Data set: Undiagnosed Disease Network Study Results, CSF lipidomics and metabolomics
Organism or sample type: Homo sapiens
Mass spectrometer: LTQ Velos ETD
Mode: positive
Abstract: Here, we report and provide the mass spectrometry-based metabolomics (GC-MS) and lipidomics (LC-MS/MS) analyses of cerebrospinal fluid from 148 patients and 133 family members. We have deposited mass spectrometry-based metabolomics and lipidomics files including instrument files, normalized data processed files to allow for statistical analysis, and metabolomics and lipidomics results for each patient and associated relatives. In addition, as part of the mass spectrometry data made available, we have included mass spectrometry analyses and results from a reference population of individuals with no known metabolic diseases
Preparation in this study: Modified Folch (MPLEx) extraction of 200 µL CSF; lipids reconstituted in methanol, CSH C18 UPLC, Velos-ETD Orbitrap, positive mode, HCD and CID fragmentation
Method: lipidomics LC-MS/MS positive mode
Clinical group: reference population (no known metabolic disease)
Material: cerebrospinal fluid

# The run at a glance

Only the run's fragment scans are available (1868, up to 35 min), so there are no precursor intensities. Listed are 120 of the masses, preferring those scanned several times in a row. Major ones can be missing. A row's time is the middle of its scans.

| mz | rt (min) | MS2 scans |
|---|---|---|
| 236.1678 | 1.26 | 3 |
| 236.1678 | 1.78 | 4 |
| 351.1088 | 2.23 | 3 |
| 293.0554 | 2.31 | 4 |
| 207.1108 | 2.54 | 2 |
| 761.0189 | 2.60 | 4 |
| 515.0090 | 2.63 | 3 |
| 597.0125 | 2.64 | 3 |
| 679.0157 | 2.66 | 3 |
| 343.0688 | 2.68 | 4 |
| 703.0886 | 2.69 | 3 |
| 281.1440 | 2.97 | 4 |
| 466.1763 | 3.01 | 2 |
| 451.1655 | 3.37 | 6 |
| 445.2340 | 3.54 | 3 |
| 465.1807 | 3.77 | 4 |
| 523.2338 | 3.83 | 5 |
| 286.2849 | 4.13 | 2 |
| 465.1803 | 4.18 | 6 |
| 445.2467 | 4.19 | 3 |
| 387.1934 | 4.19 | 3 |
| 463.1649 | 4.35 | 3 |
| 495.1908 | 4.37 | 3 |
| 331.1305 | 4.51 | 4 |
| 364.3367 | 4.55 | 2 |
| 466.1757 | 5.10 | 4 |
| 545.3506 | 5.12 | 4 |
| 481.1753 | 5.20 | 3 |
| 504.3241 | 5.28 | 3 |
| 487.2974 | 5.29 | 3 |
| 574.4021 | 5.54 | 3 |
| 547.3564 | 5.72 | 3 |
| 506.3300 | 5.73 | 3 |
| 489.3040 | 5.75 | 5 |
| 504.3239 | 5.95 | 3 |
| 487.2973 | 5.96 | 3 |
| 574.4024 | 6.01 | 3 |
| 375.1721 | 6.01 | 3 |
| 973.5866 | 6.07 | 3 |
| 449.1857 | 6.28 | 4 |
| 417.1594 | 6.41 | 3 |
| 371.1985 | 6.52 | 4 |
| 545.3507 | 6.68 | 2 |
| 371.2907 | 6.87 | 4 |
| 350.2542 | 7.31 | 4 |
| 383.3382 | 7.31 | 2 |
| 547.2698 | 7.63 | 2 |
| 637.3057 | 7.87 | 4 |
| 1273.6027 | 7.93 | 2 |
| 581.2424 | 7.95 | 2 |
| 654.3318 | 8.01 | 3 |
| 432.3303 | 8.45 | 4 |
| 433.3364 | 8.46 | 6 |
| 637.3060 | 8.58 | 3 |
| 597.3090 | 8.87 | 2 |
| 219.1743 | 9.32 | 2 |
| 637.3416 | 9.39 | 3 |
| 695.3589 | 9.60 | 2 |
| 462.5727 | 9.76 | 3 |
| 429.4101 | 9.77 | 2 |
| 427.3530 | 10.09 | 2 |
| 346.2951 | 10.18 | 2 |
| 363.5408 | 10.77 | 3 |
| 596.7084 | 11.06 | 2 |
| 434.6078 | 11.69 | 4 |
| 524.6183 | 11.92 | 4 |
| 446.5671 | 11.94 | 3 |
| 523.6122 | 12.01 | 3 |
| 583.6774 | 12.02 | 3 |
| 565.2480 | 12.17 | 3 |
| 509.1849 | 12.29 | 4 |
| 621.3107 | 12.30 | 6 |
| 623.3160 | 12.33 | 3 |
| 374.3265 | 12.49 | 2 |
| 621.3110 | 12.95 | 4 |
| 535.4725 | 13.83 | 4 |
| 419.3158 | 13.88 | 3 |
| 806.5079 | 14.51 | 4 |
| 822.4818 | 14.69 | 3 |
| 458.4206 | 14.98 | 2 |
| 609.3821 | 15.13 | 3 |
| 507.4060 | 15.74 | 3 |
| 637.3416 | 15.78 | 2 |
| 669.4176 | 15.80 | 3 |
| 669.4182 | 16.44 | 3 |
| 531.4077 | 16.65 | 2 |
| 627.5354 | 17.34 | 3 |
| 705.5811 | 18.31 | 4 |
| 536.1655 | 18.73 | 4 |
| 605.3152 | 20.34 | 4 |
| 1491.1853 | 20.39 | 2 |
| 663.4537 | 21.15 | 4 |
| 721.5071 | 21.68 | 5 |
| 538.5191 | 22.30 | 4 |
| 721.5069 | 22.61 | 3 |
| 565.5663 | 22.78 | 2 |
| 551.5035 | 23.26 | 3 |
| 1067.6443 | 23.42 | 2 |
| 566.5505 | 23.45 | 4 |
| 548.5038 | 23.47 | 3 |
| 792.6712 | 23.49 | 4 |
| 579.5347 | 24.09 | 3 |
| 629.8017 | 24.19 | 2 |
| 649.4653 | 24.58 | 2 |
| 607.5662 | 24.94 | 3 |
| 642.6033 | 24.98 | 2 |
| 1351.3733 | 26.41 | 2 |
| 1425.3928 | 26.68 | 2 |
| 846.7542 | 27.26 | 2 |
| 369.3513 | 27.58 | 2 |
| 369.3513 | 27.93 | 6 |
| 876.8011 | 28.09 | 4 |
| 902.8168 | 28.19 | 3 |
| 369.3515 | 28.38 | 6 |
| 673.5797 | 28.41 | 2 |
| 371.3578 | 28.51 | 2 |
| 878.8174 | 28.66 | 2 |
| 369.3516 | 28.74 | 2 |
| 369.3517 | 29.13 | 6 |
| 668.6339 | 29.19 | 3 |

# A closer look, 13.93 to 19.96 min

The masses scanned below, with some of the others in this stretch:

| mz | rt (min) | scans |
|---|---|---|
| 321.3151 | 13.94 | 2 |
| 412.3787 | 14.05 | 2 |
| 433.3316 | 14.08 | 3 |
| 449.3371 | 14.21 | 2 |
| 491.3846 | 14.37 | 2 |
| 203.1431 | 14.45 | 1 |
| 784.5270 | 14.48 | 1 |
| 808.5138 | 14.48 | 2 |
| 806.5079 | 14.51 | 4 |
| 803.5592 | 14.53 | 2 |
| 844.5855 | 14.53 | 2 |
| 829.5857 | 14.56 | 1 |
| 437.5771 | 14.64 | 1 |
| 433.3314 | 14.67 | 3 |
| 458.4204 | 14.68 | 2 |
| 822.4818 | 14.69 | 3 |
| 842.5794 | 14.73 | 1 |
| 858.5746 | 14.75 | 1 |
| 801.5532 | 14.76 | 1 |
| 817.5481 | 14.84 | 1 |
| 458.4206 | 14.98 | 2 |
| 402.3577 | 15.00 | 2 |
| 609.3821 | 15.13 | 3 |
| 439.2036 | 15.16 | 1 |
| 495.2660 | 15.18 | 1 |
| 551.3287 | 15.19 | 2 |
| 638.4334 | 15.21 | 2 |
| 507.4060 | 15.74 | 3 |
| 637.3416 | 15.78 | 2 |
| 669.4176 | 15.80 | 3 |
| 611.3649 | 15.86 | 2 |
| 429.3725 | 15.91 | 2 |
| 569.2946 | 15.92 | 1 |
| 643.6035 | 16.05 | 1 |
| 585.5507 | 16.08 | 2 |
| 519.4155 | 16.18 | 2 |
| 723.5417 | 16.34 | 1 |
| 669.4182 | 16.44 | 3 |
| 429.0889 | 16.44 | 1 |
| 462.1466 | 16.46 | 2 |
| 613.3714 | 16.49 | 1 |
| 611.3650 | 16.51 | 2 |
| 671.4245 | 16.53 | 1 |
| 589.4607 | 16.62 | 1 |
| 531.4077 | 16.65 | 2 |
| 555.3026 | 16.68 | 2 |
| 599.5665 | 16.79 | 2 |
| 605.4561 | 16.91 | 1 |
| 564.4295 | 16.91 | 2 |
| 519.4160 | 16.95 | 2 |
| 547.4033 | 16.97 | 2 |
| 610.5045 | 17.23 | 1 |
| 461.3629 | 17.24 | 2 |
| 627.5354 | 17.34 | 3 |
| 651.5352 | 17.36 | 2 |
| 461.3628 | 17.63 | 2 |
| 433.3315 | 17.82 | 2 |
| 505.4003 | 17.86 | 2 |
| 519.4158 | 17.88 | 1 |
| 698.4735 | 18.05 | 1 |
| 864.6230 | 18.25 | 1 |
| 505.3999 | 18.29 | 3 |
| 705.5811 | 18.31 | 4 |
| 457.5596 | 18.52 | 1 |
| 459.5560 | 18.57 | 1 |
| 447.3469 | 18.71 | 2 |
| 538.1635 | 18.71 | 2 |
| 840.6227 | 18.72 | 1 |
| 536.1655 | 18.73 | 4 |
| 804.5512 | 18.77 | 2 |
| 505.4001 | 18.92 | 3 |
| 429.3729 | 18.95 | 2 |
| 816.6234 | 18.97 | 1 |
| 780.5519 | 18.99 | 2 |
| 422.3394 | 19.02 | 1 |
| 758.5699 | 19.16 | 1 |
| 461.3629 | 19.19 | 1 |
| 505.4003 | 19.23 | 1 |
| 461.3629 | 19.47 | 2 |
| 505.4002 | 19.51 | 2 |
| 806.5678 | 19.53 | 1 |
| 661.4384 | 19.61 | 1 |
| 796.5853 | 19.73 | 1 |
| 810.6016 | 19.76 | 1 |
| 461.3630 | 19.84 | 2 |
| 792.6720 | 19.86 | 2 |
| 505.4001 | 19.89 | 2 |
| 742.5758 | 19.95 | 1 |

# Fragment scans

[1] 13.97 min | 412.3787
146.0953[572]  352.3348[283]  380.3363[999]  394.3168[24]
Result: Composition C25H50NO3+; not identified further. A better scan would help confirm this. Some main peaks are unassigned, so the spectrum may be mixed.

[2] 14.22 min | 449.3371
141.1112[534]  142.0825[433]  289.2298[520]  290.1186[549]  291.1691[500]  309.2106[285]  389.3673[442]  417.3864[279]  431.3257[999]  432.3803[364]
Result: Best ion formula, uncertain: C26H45N2O4+. Some main peaks are unassigned, so the spectrum may be mixed.

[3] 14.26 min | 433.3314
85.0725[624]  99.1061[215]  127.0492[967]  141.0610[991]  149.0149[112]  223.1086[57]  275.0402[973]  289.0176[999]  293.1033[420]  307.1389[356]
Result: Best ion formula, uncertain: C27H45O4+. A better scan would help confirm this. Some main peaks are unassigned, so the spectrum may be mixed.

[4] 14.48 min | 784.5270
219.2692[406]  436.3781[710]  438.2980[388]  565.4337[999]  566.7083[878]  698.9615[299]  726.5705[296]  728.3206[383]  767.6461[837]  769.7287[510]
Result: Best ion formula, uncertain: C48H70N3O6+. This ion alone may not settle the call. Some main peaks are unassigned, so the spectrum may be mixed.

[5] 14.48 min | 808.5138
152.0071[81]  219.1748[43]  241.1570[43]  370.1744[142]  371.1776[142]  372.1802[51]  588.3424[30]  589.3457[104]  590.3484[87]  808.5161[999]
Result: Best ion formula, uncertain: C48H69N3NaO6+. What was isolated is the M+2 isotope of that ion.

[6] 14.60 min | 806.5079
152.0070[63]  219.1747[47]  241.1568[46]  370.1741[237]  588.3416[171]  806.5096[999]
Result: Tentatively CC(C)Cc1cc(Cn2c(=O)n(Cc3cc(CC(C)C)c(O)c(C(C)(C)C)c3)c(=O)n(Cc3cc(CC(C)C)c(O)c(C(C)(C)C)c3)c2=O)cc(C(C)(C)C)c1O or a related isomer (C48H69N3O6, [M+Na]+). Likely class: Benzene and substituted derivatives.
Peaks:
- 806.5096: C48H69N3NaO6+ precursor
- 588.3416: C33H47N3NaO5+
- 370.1741: C18H25N3NaO4+
- 241.1568: C15H22NaO+
- 219.1747: C15H23O+
- 152.0070: C3H3N3NaO3+

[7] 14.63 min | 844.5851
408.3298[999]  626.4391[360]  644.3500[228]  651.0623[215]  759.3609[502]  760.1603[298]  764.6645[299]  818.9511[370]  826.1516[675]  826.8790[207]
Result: Best ion formula, uncertain: C49H83NO8P+.

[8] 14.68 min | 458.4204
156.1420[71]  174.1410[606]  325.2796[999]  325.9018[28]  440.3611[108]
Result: Composition C27H56NO4+; not identified further. A better scan would help confirm this.

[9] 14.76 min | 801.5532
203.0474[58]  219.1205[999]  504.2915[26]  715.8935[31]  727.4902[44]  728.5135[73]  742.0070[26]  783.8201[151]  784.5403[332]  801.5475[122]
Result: Best ion formula, uncertain: C48H73N4O6+. This ion alone may not settle the call.

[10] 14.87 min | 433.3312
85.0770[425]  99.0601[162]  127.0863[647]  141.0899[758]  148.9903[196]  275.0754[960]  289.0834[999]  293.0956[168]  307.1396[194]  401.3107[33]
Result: Best ion formula, uncertain: C27H45O4+. A better scan would help confirm this. Some main peaks are unassigned, so the spectrum may be mixed.

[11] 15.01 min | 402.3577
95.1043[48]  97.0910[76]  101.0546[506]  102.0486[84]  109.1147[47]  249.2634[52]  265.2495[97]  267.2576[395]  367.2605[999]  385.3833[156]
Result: Composition C23H48NO4+; not identified further. A better scan would help confirm this. Some main peaks are unassigned, so the spectrum may be mixed.

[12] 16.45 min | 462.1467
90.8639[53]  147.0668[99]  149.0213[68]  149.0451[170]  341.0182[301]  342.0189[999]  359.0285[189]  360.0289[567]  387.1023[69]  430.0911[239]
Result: Fragments with one fitting formula: 149.0451 C5H9O5+, 147.0668 C7H7N4+. No confident formula. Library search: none.

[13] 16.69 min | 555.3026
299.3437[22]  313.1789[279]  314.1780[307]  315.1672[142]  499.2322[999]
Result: Composition C36H44O3P+; not identified further. A better scan would help confirm this. Some main peaks are unassigned, so the spectrum may be mixed.

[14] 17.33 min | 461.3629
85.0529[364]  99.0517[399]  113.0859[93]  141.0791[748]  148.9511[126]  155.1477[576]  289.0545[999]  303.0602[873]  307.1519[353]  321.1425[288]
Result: Composition C29H49O4+; not identified further. A better scan would help confirm this. Some main peaks are unassigned, so the spectrum may be mixed.

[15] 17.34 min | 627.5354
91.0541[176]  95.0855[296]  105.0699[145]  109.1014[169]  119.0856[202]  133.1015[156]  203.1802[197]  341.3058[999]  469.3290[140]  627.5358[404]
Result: Best ion formula, uncertain: C41H71O4+.
Peaks:
- 627.5358: C41H71O4+ precursor
- 341.3058: C21H41O3+
- 203.1802: C15H23+
- 133.1015: C10H13+
- 119.0856: C9H11+
- 109.1014: C8H13+
- 105.0699: C8H9+
- 95.0855: C7H11+
- 91.0541: C7H7+

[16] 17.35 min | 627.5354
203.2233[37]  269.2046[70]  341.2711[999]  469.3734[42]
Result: Composition C41H71O4+; not identified further. A better scan would help confirm this.

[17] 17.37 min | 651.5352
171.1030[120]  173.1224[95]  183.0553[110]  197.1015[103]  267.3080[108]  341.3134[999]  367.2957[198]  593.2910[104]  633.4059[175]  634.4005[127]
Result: Composition C43H71O4+; not identified further. A better scan would help confirm this.

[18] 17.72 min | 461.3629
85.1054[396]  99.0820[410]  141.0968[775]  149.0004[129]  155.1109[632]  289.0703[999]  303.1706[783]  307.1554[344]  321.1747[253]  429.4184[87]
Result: Best ion formula, uncertain: C29H49O4+. A better scan would help confirm this. Some main peaks are unassigned, so the spectrum may be mixed.

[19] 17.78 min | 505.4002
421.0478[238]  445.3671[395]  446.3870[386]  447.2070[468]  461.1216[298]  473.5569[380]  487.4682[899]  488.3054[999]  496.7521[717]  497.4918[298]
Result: Best ion formula, uncertain: C30H53N2O4+. A better scan would help confirm this. Some main peaks are unassigned, so the spectrum may be mixed.

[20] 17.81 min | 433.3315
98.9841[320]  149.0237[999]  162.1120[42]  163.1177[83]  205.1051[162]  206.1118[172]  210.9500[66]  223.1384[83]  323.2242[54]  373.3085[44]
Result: Best ion formula, uncertain: C27H45O4+. Likely class: Benzene and substituted derivatives.
Peaks:
- 149.0237: C8H5O3+
Ranked candidates for C27H44O4 [M+H]+:
- 2-O-decyl 1-O-nonyl benzene-1,2-dicarboxylate, CCCCCCCCCCOC(=O)c1ccccc1C(=O)OCCCCCCCCC, p=0.10
- other, p=0.90

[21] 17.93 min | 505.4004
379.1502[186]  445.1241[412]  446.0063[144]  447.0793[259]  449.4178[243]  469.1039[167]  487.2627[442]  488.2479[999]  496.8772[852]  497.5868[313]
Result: Best ion formula, uncertain: C30H53N2O4+. A better scan would help confirm this. Some main peaks are unassigned, so the spectrum may be mixed.

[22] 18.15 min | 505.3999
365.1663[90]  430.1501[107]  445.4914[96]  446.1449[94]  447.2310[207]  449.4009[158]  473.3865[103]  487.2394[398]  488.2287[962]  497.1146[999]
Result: Best ion formula, uncertain: C30H53N2O4+. A better scan would help confirm this. Some main peaks are unassigned, so the spectrum may be mixed.

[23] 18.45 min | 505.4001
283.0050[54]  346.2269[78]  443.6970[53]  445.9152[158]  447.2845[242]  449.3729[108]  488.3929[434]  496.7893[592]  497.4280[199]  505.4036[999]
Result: Best ion formula, uncertain: C30H53N2O4+. A better scan would help confirm this.

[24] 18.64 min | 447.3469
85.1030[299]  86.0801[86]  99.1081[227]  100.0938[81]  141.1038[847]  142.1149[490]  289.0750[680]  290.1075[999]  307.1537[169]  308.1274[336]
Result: Best ion formula, uncertain: C28H47O4+. A better scan would help confirm this. Some main peaks are unassigned, so the spectrum may be mixed.

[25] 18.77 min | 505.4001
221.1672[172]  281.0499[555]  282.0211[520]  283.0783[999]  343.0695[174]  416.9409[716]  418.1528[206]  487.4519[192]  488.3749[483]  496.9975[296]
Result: Best ion formula, uncertain: C30H53N2O4+. A better scan would help confirm this. Some main peaks are unassigned, so the spectrum may be mixed.

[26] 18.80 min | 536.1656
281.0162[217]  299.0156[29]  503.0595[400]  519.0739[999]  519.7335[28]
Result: Reads as siloxane background ion. A better scan would help confirm this.

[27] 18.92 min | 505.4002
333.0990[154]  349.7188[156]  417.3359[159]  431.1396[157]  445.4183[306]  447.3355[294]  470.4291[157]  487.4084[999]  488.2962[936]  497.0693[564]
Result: Best ion formula, uncertain: C30H53N2O4+. A better scan would help confirm this.

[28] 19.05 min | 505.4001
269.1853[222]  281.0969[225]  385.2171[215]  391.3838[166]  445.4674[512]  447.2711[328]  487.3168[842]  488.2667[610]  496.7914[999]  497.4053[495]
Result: Best ion formula, uncertain: C30H53N2O4+. A better scan would help confirm this. Some main peaks are unassigned, so the spectrum may be mixed.

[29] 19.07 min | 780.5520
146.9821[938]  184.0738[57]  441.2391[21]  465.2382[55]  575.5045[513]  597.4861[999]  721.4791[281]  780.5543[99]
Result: C42H80NNaO8P+; most likely C42H80NO8P as [M+Na]+. No structure assigned. Likely class: Glycerophospholipids.
Peaks:
- 780.5543: C42H80NNaO8P+ precursor
- 721.4791: C39H71NaO8P+
- 575.5045: C37H67O4+
- 465.2382: C23H39NaO6P+
- 146.9821: C2H5NaO4P+

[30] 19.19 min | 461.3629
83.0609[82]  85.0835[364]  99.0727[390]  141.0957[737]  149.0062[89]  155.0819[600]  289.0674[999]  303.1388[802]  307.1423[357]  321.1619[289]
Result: Best ion formula, uncertain: C29H49O4+. A better scan would help confirm this. Some main peaks are unassigned, so the spectrum may be mixed.

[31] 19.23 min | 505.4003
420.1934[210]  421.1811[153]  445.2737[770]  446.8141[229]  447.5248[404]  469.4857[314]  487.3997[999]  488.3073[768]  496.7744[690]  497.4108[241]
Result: Best ion formula, uncertain: C30H53N2O4+. A better scan would help confirm this. Some main peaks are unassigned, so the spectrum may be mixed.

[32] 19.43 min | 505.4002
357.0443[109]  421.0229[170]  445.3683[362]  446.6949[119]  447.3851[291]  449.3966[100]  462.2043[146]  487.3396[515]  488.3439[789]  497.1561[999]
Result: Best ion formula, uncertain: C30H53N2O4+. A better scan would help confirm this.

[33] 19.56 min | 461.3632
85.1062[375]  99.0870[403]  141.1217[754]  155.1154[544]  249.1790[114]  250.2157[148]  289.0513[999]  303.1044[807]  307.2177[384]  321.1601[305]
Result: Best ion formula, uncertain: C29H49O4+. A better scan would help confirm this. Some main peaks are unassigned, so the spectrum may be mixed.

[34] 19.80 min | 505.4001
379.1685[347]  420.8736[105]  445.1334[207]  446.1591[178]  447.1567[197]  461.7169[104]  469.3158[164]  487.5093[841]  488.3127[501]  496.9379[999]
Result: Best ion formula, uncertain: C30H53N2O4+. A better scan would help confirm this. Some main peaks are unassigned, so the spectrum may be mixed.

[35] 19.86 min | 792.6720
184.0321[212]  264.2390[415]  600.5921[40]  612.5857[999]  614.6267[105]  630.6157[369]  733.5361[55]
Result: Likely the lipid HexCer 42:2;O2 (C48H91NO8, [M+H-H2O]+). A better scan would help confirm this.
Peaks:
- 614.6267: C42H80NO+
- 612.5857: C42H76O2+•
- 600.5921: C37H78NO4+

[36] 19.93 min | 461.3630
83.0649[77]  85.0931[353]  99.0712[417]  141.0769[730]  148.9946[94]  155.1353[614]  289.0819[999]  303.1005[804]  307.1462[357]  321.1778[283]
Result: Composition C29H49O4+; not identified further. A better scan would help confirm this. Some main peaks are unassigned, so the spectrum may be mixed.

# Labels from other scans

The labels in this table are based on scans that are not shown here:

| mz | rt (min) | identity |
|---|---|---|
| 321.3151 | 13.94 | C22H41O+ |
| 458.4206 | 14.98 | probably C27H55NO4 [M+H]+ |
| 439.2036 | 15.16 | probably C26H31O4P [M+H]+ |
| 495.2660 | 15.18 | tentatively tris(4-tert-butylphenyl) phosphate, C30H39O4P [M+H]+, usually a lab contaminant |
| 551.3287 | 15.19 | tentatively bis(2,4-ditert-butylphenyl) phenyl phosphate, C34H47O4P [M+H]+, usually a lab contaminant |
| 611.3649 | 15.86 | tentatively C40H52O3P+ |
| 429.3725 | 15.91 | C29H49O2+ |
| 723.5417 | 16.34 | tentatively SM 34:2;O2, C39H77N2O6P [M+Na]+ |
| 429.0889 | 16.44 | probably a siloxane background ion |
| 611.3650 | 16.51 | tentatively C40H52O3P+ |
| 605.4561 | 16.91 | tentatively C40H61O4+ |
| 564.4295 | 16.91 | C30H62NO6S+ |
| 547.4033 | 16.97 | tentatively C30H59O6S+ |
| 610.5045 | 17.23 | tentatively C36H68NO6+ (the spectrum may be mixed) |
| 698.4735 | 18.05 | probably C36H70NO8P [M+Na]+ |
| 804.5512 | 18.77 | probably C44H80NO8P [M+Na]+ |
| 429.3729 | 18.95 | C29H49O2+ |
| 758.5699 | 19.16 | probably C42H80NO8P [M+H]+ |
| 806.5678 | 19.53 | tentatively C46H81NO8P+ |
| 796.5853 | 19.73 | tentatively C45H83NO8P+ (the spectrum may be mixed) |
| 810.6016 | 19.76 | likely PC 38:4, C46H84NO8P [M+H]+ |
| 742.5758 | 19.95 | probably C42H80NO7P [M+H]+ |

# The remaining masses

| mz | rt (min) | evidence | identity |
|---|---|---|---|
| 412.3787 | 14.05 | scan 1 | probably C25H50NO3+ (the spectrum may be mixed) |
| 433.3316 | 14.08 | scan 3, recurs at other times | tentatively C27H45O4+ (the spectrum may be mixed) (perhaps background, or a peak's tail) |
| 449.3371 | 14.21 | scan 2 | tentatively C26H45N2O4+ (the spectrum may be mixed) |
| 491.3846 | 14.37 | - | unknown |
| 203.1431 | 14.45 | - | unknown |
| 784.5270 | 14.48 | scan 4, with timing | probably [M+H]+ of the molecule that gives 806.5079 (C48H69N3O6), usually a lab contaminant |
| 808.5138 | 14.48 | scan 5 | perhaps an isotope peak of C48H69N3NaO6+ |
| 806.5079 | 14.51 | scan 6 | tentatively CC(C)Cc1cc(Cn2c(=O)n(Cc3cc(CC(C)C)c(O)c(C(C)(C)C)c3)c(=O)n(Cc3cc(CC(C)C)c(O)c(C(C)(C)C)c3)c2=O)cc(C(C)(C)C)c1O or an isomer, C48H69N3O6 [M+Na]+, usually a lab contaminant |
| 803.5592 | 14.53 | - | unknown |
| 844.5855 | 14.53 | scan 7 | tentatively C49H83NO8P+ |
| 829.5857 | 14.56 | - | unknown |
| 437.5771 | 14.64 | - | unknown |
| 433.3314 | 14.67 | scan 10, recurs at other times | tentatively C27H45O4+ (the spectrum may be mixed) (perhaps background, or a peak's tail) |
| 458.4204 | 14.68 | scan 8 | probably C27H56NO4+ |
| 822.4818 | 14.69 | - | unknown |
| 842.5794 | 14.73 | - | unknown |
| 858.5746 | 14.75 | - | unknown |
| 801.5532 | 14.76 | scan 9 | tentatively C48H73N4O6+ |
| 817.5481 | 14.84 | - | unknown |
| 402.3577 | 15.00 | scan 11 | probably C23H48NO4+ (the spectrum may be mixed) |
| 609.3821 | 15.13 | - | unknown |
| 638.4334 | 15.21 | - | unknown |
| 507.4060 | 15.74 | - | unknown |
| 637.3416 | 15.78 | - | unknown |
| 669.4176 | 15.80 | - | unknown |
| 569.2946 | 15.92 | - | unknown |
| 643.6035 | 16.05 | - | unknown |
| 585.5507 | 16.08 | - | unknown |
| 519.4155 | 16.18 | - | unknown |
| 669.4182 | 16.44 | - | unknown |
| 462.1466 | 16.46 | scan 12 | unknown |
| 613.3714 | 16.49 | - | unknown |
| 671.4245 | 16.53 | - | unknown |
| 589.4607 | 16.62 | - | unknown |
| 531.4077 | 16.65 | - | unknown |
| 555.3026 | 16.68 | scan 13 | probably C36H44O3P+ (the spectrum may be mixed) |
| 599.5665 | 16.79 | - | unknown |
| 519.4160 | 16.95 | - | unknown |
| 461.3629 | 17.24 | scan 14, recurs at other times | probably C29H49O4+ (the spectrum may be mixed) (perhaps background, or a peak's tail) |
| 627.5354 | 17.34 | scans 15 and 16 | tentatively C41H71O4+ |
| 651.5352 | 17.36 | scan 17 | probably C43H71O4+ |
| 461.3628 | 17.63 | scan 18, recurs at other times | tentatively C29H49O4+ (the spectrum may be mixed) (perhaps background, or a peak's tail) |
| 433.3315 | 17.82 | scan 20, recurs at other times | tentatively C27H45O4+ (perhaps background, or a peak's tail) |
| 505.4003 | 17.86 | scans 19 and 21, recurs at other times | tentatively C30H53N2O4+ (the spectrum may be mixed) (perhaps background, or a peak's tail) |
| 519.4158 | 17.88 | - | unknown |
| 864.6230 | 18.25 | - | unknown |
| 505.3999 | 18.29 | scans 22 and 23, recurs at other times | tentatively C30H53N2O4+ (the spectrum may be mixed) (perhaps background, or a peak's tail) |
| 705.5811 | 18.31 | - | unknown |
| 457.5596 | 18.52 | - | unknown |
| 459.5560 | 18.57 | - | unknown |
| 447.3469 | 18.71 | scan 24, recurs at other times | tentatively C28H47O4+ (the spectrum may be mixed) (perhaps background, or a peak's tail) |
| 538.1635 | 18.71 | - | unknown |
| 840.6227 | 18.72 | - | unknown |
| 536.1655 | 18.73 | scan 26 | probably a siloxane background ion |
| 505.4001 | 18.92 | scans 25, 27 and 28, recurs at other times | tentatively C30H53N2O4+ (the spectrum may be mixed) (perhaps background, or a peak's tail) |
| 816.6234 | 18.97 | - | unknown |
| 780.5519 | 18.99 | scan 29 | probably C42H80NO8P [M+Na]+ |
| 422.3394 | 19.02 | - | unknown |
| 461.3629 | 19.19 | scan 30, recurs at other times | tentatively C29H49O4+ (the spectrum may be mixed) (perhaps background, or a peak's tail) |
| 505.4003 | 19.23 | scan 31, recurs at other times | tentatively C30H53N2O4+ (the spectrum may be mixed) (perhaps background, or a peak's tail) |
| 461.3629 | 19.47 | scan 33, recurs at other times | tentatively C29H49O4+ (the spectrum may be mixed) (perhaps background, or a peak's tail) |
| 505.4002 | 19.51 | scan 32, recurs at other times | tentatively C30H53N2O4+ (perhaps background, or a peak's tail) |
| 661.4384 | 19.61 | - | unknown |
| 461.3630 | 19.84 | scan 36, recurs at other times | probably C29H49O4+ (the spectrum may be mixed) (perhaps background, or a peak's tail) |
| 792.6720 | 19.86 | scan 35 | likely HexCer 42:2;O2, C48H91NO8 [M+H-H2O]+ |
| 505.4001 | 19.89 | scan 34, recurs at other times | tentatively C30H53N2O4+ (the spectrum may be mixed) (perhaps background, or a peak's tail) |

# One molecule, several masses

- At 14.51 min, 2 masses probably come from one molecule, tentatively CC(C)Cc1cc(Cn2c(=O)n(Cc3cc(CC(C)C)c(O)c(C(C)(C)C)c3)c(=O)n(Cc3cc(CC(C)C)c(O)c(C(C)(C)C)c3)c2=O)cc(C(C)(C)C)c1O or an isomer (C48H69N3O6), usually a lab contaminant: 806.5079 [M+Na]+ and 784.5270 [M+H]+.